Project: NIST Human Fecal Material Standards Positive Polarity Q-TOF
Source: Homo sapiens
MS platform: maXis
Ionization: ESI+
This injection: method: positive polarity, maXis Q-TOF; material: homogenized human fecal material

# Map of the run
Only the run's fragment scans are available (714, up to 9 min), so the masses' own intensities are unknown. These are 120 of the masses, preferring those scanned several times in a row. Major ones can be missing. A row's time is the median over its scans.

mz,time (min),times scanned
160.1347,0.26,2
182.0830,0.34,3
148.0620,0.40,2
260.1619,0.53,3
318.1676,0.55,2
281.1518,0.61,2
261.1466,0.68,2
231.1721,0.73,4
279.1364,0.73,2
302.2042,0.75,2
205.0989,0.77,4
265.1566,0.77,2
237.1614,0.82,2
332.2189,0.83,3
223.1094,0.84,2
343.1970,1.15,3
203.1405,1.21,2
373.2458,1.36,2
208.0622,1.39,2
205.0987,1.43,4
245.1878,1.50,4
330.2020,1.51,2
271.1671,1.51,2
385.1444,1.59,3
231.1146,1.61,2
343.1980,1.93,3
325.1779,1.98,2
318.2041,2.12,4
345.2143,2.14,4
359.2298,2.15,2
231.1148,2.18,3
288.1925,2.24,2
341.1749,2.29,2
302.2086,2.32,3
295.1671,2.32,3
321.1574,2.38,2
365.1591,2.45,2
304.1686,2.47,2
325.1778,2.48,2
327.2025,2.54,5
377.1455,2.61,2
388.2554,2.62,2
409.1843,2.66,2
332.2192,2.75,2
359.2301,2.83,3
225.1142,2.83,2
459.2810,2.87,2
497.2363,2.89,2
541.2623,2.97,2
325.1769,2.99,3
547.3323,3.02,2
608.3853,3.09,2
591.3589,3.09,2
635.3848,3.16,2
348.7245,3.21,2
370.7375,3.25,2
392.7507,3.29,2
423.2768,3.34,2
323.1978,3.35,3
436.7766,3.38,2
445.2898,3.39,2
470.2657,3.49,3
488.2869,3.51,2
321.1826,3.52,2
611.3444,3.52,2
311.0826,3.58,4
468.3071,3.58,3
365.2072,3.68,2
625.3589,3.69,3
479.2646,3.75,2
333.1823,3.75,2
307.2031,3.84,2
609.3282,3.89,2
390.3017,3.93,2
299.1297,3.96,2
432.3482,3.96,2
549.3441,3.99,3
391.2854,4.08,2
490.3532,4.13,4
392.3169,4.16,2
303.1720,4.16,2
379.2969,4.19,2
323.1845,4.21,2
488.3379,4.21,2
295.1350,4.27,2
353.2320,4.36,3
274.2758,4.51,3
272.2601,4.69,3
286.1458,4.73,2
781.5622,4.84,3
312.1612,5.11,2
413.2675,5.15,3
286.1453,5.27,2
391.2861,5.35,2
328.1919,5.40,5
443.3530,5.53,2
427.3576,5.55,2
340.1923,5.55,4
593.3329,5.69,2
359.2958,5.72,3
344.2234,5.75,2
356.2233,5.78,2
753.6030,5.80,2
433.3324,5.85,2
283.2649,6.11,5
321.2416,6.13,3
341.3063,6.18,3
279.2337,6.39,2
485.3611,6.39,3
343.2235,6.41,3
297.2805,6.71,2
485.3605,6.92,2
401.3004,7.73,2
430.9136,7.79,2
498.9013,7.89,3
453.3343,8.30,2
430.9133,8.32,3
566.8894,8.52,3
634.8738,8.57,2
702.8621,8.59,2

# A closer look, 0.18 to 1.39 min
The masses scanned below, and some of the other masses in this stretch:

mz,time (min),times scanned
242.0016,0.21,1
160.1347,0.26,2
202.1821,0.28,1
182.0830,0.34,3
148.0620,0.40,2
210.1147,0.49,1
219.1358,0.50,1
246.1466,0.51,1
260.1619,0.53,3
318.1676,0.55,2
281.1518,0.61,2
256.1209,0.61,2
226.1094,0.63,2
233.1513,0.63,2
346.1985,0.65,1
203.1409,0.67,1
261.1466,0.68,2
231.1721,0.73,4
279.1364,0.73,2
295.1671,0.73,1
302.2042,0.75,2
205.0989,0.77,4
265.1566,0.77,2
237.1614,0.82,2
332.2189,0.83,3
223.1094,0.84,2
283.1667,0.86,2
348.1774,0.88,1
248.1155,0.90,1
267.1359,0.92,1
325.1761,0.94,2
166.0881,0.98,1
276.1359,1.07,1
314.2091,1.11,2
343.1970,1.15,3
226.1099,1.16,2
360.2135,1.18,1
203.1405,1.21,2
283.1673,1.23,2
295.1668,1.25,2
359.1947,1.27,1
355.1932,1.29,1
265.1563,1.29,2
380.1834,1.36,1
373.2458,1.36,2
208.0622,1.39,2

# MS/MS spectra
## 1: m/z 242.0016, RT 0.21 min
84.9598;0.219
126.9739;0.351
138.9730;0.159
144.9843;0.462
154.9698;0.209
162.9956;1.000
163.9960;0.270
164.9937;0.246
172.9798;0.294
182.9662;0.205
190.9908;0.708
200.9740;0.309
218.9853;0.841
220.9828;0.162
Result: Likely inorganic or metal-containing ion. Estimated probability 0.80.

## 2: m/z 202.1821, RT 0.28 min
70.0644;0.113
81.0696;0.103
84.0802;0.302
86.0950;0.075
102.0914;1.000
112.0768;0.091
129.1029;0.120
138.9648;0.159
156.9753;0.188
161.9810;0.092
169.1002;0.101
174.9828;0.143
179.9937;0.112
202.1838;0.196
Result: Peaks explained: 102.0914 C5H12NO+, 84.0802 C5H10N+. Ion C11H24NO2+, likely [M+H]+ of C11H23NO2; structure open. Estimated probability 0.78.
Candidates for C11H23NO2 [M+H]+, with the chance of each: 4-Hydroxy-1-(2-hydroxyethyl)-2,2,6,6-tetramethylpiperidine, CC1(C)CC(O)CC(C)(C)N1CCO: 47%; none of these: 53%

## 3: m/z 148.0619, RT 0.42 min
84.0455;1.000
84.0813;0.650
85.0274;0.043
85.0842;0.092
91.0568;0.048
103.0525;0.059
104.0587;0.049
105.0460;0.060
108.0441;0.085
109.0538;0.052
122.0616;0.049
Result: Losses from the precursor: CH2O2 + H2O to 84.0455. [M+H]+ of C5H9NO4; best candidate, uncertain: glutamic acid, NC(CCC(=O)O)C(=O)O. Estimated probability 0.64. Class: Carboxylic acids and derivatives.
Candidates for C5H9NO4 [M+H]+, with the chance of each: glutamic acid, NC(CCC(=O)O)C(=O)O: 64%; 4-amino-4-(dioxiran-3-yl)butanoic acid, NC(CCC(=O)O)C1OO1: 3%; none of these: 33%

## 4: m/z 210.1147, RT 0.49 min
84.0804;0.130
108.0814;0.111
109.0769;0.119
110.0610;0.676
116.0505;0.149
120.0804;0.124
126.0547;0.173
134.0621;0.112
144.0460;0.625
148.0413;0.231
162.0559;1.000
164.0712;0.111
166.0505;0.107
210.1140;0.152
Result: Ion C11H16NO3+, likely [M+H]+ of C11H15NO3; structure open. This scan alone may not settle the call. Estimated probability 0.85.

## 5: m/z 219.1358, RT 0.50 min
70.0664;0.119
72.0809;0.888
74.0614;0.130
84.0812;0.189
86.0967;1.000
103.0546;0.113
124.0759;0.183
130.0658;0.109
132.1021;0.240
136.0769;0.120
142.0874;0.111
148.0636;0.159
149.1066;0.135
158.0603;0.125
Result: Fragments: 132.1021 C6H14NO2+, 86.0967 C5H12N+, 84.0812 C5H10N+, 72.0809 C4H10N+. Best ion formula, uncertain: C9H19N2O4+. Estimated probability 0.83. Class: Carboxylic acids and derivatives.

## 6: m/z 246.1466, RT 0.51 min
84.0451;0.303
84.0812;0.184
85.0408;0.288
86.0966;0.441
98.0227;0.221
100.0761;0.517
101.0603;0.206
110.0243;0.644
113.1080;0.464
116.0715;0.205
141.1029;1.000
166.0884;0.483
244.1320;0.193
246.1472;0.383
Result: [M+H]+ of C10H19N3O4; a weak lead is Asn-Leu, CC(C)CC(NC(=O)C(N)CC(N)=O)C(=O)O or something close to it. Estimated probability 0.54. Class: Carboxylic acids and derivatives.

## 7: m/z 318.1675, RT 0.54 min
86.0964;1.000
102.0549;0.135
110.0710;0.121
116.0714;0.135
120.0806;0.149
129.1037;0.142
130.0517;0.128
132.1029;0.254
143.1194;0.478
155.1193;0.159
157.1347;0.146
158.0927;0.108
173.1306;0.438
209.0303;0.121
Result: Fragments: 173.1306 C8H17N2O2+, 155.1193 C8H15N2O+, 143.1194 C7H15N2O+, 132.1029 C6H14NO2+, 120.0806 C8H10N+, 86.0964 C5H12N+. Ion C13H24N3O6+, likely [M+H]+ of C13H23N3O6; structure open. Estimated probability 0.78.

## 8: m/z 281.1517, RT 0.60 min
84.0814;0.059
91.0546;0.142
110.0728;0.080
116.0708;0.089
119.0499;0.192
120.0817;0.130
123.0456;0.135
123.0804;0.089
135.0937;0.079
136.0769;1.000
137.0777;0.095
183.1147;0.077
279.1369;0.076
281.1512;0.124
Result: Assigned product ions: 136.0769 C8H10NO+, 119.0499 C8H7O+. [M+H]+ of C14H20N2O4; a weak lead is Tyrosyl-Valine, CC(C)C(NC(=O)C(N)Cc1ccc(O)cc1)C(=O)O or something close to it. Estimated probability 0.51. Class: Carboxylic acids and derivatives.

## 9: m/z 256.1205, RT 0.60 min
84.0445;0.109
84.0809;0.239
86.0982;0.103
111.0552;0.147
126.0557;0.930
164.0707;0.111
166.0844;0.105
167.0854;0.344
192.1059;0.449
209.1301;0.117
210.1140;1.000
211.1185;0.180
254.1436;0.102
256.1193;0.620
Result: Losses from the precursor: CH2O2 to 210.1140, CH2O2 + H2O to 192.1059. Best ion formula, uncertain: C12H18NO5+. Estimated probability 0.69.

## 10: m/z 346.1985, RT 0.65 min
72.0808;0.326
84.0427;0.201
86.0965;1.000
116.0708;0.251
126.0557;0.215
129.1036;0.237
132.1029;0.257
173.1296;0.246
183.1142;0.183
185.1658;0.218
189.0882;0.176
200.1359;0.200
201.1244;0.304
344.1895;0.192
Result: Best ion formula, uncertain: C15H28N3O6+. This scan alone may not settle the call. Estimated probability 0.78.
Candidates for C15H27N3O6 [M+H]+, with the chance of each: Leu-Asp-Val, CC(C)CC(N)C(=O)NC(CC(=O)O)C(=O)NC(C(=O)O)C(C)C: 11%; Asp-Ile-Val, CCC(C)C(NC(=O)C(N)CC(=O)O)C(=O)NC(C(=O)O)C(C)C: 9%; Asp-Leu-Val, CC(C)CC(NC(=O)C(N)CC(=O)O)C(=O)NC(C(=O)O)C(C)C: 4%; Leu-Val-Asp, CC(C)CC(N)C(=O)NC(C(=O)NC(CC(=O)O)C(=O)O)C(C)C: 4%; none of these: 72%

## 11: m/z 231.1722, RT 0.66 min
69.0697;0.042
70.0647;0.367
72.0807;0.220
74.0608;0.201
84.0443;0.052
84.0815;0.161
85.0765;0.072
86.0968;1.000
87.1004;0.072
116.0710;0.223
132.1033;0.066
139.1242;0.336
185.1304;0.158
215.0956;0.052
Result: Losses from the precursor: C2H6O to 185.1304. [M+H]+ of C11H22N2O3; a weak lead is H-Ile-Val-OH, CCC(C)C(N)C(=O)NC(C(=O)O)C(C)C or something close to it. Estimated probability 0.54. Class: Carboxylic acids and derivatives.
Candidates for C11H22N2O3 [M+H]+, with the chance of each: H-Ile-Val-OH, CCC(C)C(N)C(=O)NC(C(=O)O)C(C)C: 10%; Leucylvaline, CC(C)CC(N)C(=O)NC(C(=O)O)C(C)C: 9%; none of these: 81%

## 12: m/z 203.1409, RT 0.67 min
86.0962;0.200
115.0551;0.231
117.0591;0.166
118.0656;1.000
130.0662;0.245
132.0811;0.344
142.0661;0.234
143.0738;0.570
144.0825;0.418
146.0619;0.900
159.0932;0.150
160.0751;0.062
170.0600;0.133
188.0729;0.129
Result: [M+H]+ of C9H18N2O3; a weak lead is Ala-Leu, CC(C)CC(NC(=O)C(C)N)C(=O)O or something close to it. Some main peaks are unassigned, so the spectrum may be mixed.

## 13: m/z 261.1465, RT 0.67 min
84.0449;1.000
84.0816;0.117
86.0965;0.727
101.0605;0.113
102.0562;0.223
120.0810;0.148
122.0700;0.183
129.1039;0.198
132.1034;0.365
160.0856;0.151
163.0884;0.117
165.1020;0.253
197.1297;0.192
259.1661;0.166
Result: Losses from the precursor: CH2O2 + H2O to 197.1297, C5H7NO3 to 132.1034, C5H8O4 to 129.1039. Ion C11H21N2O5+, likely [M+H]+ of C11H20N2O5; structure open. Estimated probability 0.71. Class: Carboxylic acids and derivatives.
Candidates for C11H20N2O5 [M+H]+, with the chance of each: Glu-Leu, CC(C)CC(NC(=O)C(N)CCC(=O)O)C(=O)O: 7%; gamma-Glu-Ile, CCC(C)C(NC(=O)CCC(N)C(=O)O)C(=O)O: 6%; none of these: 87%

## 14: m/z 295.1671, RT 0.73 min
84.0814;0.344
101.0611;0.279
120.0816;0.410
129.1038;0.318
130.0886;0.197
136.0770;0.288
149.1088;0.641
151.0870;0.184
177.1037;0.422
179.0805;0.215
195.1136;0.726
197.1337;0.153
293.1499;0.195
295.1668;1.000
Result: Losses from the precursor: C6H10O4 to 149.1088. Best ion formula, uncertain: C15H23N2O4+. Estimated probability 0.55.
Candidates for C15H22N2O4 [M+H]+, with the chance of each: NCCCCC(NC(Cc1ccccc1)C(=O)O)C(=O)O: 10%; none of these: 90%

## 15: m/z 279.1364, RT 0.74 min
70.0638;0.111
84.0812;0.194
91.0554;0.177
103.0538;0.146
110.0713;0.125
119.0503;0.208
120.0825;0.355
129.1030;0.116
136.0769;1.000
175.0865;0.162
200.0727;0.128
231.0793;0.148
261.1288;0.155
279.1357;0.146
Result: Losses from the precursor: H2O to 261.1288. Peaks explained: 175.0865 C10H11N2O+, 136.0769 C8H10NO+, 120.0825 C8H10N+, 119.0503 C8H7O+, 91.0554 C7H7+, 84.0812 C5H10N+. Ion C14H19N2O4+, likely [M+H]+ of C14H18N2O4; structure open. Estimated probability 0.79. Class: Carboxylic acids and derivatives.

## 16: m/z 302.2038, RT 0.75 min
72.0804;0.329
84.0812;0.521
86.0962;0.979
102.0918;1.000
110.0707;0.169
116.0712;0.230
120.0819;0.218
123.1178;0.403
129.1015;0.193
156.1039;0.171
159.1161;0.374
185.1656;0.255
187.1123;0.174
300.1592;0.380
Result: By mass alone: 86.0962 C5H12N+, 84.0812 C5H10N+, 72.0804 C4H10N+. Possible markers: 86.0962 (leucine or isoleucine immonium), 84.0812 (lysine or pipecolate immonium). No formula scored well. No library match.

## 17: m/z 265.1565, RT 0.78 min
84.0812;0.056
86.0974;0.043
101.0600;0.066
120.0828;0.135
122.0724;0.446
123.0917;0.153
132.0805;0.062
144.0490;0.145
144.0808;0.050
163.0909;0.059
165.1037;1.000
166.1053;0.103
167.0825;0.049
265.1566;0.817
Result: By mass alone: 84.0812 C5H10N+. Formula candidates: C14H21N2O3+ 0.35. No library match.

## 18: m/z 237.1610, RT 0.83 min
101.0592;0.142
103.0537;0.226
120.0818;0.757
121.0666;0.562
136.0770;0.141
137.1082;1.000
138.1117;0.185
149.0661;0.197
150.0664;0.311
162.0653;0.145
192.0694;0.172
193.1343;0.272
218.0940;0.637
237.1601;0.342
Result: No formula scored well. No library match.

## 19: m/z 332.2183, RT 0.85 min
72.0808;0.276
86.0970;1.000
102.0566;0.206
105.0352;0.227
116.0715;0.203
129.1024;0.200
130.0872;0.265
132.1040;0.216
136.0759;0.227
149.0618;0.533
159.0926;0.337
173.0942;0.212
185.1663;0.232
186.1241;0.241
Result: Ion C15H30N3O5+, likely [M+H]+ of C15H29N3O5; structure open. This scan alone may not settle the call. Estimated probability 0.87.
Candidates for C15H29N3O5 [M+H]+, with the chance of each: Val-Ile-Thr, CCC(C)C(NC(=O)C(N)C(C)C)C(=O)NC(C(=O)O)C(C)O: 5%; Val-Leu-Thr, CC(C)CC(NC(=O)C(N)C(C)C)C(=O)NC(C(=O)O)C(C)O: 3%; Leu-Ser-Ile, CCC(C)C(NC(=O)C(CO)NC(=O)C(N)CC(C)C)C(=O)O: 3%; Leu-Val-Thr, CC(C)CC(N)C(=O)NC(C(=O)NC(C(=O)O)C(C)O)C(C)C: 3%; none of these: 86%

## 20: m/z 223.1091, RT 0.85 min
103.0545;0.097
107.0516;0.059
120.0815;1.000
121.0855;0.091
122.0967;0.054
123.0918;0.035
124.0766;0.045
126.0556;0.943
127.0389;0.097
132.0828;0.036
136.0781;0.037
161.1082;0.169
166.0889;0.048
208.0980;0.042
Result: Fragment formulas: 161.1082 C10H13N2+, 126.0556 C6H8NO2+, 120.0815 C8H10N+, 103.0545 C8H7+. Ion C11H15N2O3+, likely [M+H]+ of C11H14N2O3; structure open. Estimated probability 0.89. Class: Carboxylic acids and derivatives.
Candidates for C11H14N2O3 [M+H]+, with the chance of each: Glycyl-phenylalanine, NCC(=O)NC(Cc1ccccc1)C(=O)O: 42%; none of these: 58%

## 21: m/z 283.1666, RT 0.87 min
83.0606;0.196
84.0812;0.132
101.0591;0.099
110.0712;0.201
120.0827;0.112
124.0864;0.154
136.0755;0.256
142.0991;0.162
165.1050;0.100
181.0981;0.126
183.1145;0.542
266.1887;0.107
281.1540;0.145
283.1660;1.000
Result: Best ion formula, uncertain: C14H23N2O4+. This scan alone may not settle the call. Estimated probability 0.62.

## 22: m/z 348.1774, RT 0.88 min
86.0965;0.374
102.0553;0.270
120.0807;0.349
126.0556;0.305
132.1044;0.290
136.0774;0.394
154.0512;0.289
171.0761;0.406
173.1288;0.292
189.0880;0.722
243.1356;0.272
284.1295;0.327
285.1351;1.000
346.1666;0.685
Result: Ion C14H26N3O7+, likely [M+H]+ of C14H25N3O7; structure open. This scan alone may not settle the call. Estimated probability 0.87.
Candidates for C14H25N3O7 [M+H]+, with the chance of each: Ser-Glu-Ile, CCC(C)C(NC(=O)C(CCC(=O)O)NC(=O)C(N)CO)C(=O)O: 12%; Ser-Glu-Leu, CC(C)CC(NC(=O)C(CCC(=O)O)NC(=O)C(N)CO)C(=O)O: 5%; none of these: 83%

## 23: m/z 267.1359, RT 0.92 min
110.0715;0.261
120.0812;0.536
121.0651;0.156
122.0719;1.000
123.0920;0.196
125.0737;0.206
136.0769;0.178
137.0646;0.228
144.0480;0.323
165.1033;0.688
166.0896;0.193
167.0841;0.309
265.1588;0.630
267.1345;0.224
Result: Assigned ions: 167.0841 C8H11N2O2+, 165.1033 C9H13N2O+, 120.0812 C8H10N+. Best ion formula, uncertain: C13H19N2O4+. Estimated probability 0.65.
Candidates for C13H18N2O4 [M+H]+, with the chance of each: H-Thr-Phe-OH, CC(O)C(N)C(=O)NC(Cc1ccccc1)C(=O)O: 18%; none of these: 82%

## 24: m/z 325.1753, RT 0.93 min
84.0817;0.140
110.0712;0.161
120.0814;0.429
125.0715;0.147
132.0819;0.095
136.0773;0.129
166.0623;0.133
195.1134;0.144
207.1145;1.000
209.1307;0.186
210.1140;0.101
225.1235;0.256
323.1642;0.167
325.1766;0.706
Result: By mass alone: 84.0817 C5H10N+. Formula candidates: C16H25N2O5+ 0.56. If right, neutral C16H24N2O5, [M+H]+. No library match.

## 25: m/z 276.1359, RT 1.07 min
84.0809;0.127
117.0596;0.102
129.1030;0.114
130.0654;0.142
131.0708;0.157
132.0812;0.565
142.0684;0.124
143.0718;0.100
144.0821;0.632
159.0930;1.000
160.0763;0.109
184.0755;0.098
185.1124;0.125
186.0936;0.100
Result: [M+H]+ of C14H17N3O3; a weak lead is tryptophylalanine, CC(NC(=O)C(N)Cc1c[nH]c2ccccc12)C(=O)O or something close to it. Estimated probability 0.67. Class: Carboxylic acids and derivatives.

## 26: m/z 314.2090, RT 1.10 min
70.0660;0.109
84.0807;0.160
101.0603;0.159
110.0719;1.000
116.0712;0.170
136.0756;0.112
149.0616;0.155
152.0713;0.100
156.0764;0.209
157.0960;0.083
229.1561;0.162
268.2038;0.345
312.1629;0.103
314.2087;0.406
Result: Losses from the precursor: CH2O2 to 268.2038. Best ion formula, uncertain: C15H28N3O4+. Estimated probability 0.56.

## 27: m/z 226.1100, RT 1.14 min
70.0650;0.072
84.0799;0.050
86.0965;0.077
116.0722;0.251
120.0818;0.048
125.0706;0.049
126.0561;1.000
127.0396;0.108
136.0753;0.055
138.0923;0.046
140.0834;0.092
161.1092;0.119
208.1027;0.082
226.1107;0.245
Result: Ion C11H16NO4+, likely [M+H]+ of C11H15NO4; structure open. This scan alone may not settle the call. Estimated probability 0.76.

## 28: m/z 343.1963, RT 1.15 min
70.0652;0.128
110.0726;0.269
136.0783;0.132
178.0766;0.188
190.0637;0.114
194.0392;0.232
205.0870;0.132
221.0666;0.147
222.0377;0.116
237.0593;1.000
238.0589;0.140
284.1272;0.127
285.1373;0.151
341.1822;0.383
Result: By mass alone: 70.0652 C4H8N+. No formula scored well. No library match.

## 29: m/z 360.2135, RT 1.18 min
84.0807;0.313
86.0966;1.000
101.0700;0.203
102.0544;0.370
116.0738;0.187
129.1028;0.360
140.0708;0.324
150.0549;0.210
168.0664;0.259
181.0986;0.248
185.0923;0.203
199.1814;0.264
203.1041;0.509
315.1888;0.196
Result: Best ion formula, uncertain: C16H30N3O6+. This scan alone may not settle the call. Estimated probability 0.75.
Candidates for C16H29N3O6 [M+H]+, with the chance of each: Leu-Glu-Val, CC(C)CC(N)C(=O)NC(CCC(=O)O)C(=O)NC(C(=O)O)C(C)C: 13%; Ile-Glu-Val, CCC(C)C(N)C(=O)NC(CCC(=O)O)C(=O)NC(C(=O)O)C(C)C: 6%; Glu-Ile-Val, CCC(C)C(NC(=O)C(N)CCC(=O)O)C(=O)NC(C(=O)O)C(C)C: 3%; Leu-Asp-Ile, CCC(C)C(NC(=O)C(CC(=O)O)NC(=O)C(N)CC(C)C)C(=O)O: 3%; none of these: 75%

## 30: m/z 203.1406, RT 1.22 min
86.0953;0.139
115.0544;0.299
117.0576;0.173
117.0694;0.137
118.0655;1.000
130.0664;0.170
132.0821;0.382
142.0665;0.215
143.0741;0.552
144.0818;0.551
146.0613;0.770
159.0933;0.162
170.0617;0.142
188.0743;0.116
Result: [M+H]+ of C9H18N2O3; a weak lead is Ala-Leu, CC(C)CC(NC(=O)C(C)N)C(=O)O or something close to it. Some main peaks are unassigned, so the spectrum may be mixed.

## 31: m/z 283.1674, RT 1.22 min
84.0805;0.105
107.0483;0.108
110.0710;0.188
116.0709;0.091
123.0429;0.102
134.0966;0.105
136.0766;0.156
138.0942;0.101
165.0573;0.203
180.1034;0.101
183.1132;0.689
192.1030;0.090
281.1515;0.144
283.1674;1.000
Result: Losses from the precursor: C3H9NO2 to 192.1030. Best ion formula, uncertain: C14H23N2O4+. Another ion of the same compound would help confirm this. Estimated probability 0.79.

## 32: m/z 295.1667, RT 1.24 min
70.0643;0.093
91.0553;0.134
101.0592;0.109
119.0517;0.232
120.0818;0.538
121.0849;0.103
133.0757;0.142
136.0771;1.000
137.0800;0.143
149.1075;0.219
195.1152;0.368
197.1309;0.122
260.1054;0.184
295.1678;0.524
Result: Losses from the precursor: C6H10O4 to 149.1075. Likely H-Tyr-Leu-OH, CC(C)CC(NC(=O)C(N)Cc1ccc(O)cc1)C(=O)O or a close isomer (C15H22N2O4, [M+H]+). Estimated probability 0.78. Class: Carboxylic acids and derivatives.
Candidates for C15H22N2O4 [M+H]+, with the chance of each: H-Tyr-Leu-OH, CC(C)CC(NC(=O)C(N)Cc1ccc(O)cc1)C(=O)O: 8%; H-Tyr-Ile-OH, CCC(C)C(NC(=O)C(N)Cc1ccc(O)cc1)C(=O)O: 7%; none of these: 85%

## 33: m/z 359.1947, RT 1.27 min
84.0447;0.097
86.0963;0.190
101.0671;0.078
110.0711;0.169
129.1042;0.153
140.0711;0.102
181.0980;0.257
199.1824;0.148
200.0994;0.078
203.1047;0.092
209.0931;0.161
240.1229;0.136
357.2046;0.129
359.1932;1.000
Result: By mass alone: 86.0963 C5H12N+. Possible markers: 86.0963 (leucine or isoleucine immonium). Formula candidates: C15H27N4O6+ 0.24. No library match.

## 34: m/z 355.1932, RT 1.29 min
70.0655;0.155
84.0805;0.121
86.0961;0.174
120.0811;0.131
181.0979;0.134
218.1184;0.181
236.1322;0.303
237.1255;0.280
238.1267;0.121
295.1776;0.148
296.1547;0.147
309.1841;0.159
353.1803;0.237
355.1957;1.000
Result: By mass alone: 86.0961 C5H12N+, 84.0805 C5H10N+, 70.0655 C4H8N+. Possible markers: 86.0961 (leucine or isoleucine immonium), 84.0805 (lysine or pipecolate immonium), 70.0655 (proline immonium). No formula scored well. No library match.

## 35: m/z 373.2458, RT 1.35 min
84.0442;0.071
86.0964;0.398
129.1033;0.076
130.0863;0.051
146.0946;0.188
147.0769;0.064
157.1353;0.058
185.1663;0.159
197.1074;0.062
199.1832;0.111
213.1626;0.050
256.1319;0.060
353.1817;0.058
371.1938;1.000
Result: Assigned ions: 199.1832 C11H23N2O+, 185.1663 C10H21N2O+, 129.1033 C6H13N2O+, 86.0964 C5H12N+. Best ion formula, uncertain: C17H33N4O5+.

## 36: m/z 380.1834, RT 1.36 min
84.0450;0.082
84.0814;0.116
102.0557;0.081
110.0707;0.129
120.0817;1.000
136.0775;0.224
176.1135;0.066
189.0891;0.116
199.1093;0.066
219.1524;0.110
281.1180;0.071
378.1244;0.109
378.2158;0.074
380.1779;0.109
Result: Ion C18H26N3O6+, likely [M+H]+ of C18H25N3O6; structure open. Estimated probability 0.77.
Candidates for C18H25N3O6 [M+H]+, with the chance of each: Val-Phe-Asp, CC(C)C(N)C(=O)NC(Cc1ccccc1)C(=O)NC(CC(=O)O)C(=O)O: 20%; none of these: 80%

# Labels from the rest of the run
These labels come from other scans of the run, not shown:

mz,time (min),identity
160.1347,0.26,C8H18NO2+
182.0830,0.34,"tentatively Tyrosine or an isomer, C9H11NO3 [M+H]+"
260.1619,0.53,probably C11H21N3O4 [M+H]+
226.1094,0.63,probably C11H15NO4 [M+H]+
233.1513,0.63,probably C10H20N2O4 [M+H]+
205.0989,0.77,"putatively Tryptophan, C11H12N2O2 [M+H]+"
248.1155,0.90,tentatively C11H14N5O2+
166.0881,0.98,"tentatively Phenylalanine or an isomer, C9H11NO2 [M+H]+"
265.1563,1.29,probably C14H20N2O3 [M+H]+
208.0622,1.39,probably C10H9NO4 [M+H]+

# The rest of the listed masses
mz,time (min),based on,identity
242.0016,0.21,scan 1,probably an inorganic or metal-containing ion
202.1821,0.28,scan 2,probably C11H23NO2 [M+H]+
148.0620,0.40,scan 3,"tentatively glutamic acid, C5H9NO4 [M+H]+"
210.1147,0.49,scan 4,probably C11H15NO3 [M+H]+
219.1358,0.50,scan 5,tentatively C9H19N2O4+
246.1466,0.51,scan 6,"tentatively Asn-Leu or an isomer, C10H19N3O4 [M+H]+"
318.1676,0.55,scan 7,probably C13H23N3O6 [M+H]+
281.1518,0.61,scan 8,"tentatively Tyrosyl-Valine or an isomer, C14H20N2O4 [M+H]+"
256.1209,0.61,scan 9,tentatively C12H18NO5+
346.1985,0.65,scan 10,tentatively C15H28N3O6+
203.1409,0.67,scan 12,"tentatively Ala-Leu or an isomer, C9H18N2O3 [M+H]+ (the spectrum may be mixed)"
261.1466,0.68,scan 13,probably C11H20N2O5 [M+H]+
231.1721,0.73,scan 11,"tentatively H-Ile-Val-OH or an isomer, C11H22N2O3 [M+H]+"
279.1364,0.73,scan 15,probably C14H18N2O4 [M+H]+
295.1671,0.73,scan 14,tentatively C15H23N2O4+
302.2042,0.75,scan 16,unassigned
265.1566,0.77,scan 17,unassigned
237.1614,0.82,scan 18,unassigned
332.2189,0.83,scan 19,probably C15H29N3O5 [M+H]+
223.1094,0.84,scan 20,probably C11H14N2O3 [M+H]+
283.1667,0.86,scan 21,tentatively C14H23N2O4+
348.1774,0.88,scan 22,probably C14H25N3O7 [M+H]+
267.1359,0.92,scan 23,tentatively C13H19N2O4+
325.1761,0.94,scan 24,unassigned
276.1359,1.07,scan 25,"tentatively tryptophylalanine or an isomer, C14H17N3O3 [M+H]+"
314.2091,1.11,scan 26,tentatively C15H28N3O4+
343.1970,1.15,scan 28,unassigned
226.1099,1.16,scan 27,probably C11H15NO4 [M+H]+
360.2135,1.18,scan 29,tentatively C16H30N3O6+
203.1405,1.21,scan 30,"tentatively Ala-Leu or an isomer, C9H18N2O3 [M+H]+ (the spectrum may be mixed)"
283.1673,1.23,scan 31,tentatively C14H23N2O4+
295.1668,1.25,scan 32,"likely H-Tyr-Leu-OH or an isomer, C15H22N2O4 [M+H]+"
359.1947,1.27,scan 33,unassigned
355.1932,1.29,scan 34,unassigned
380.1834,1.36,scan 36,probably C18H25N3O6 [M+H]+
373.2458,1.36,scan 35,tentatively C17H33N4O5+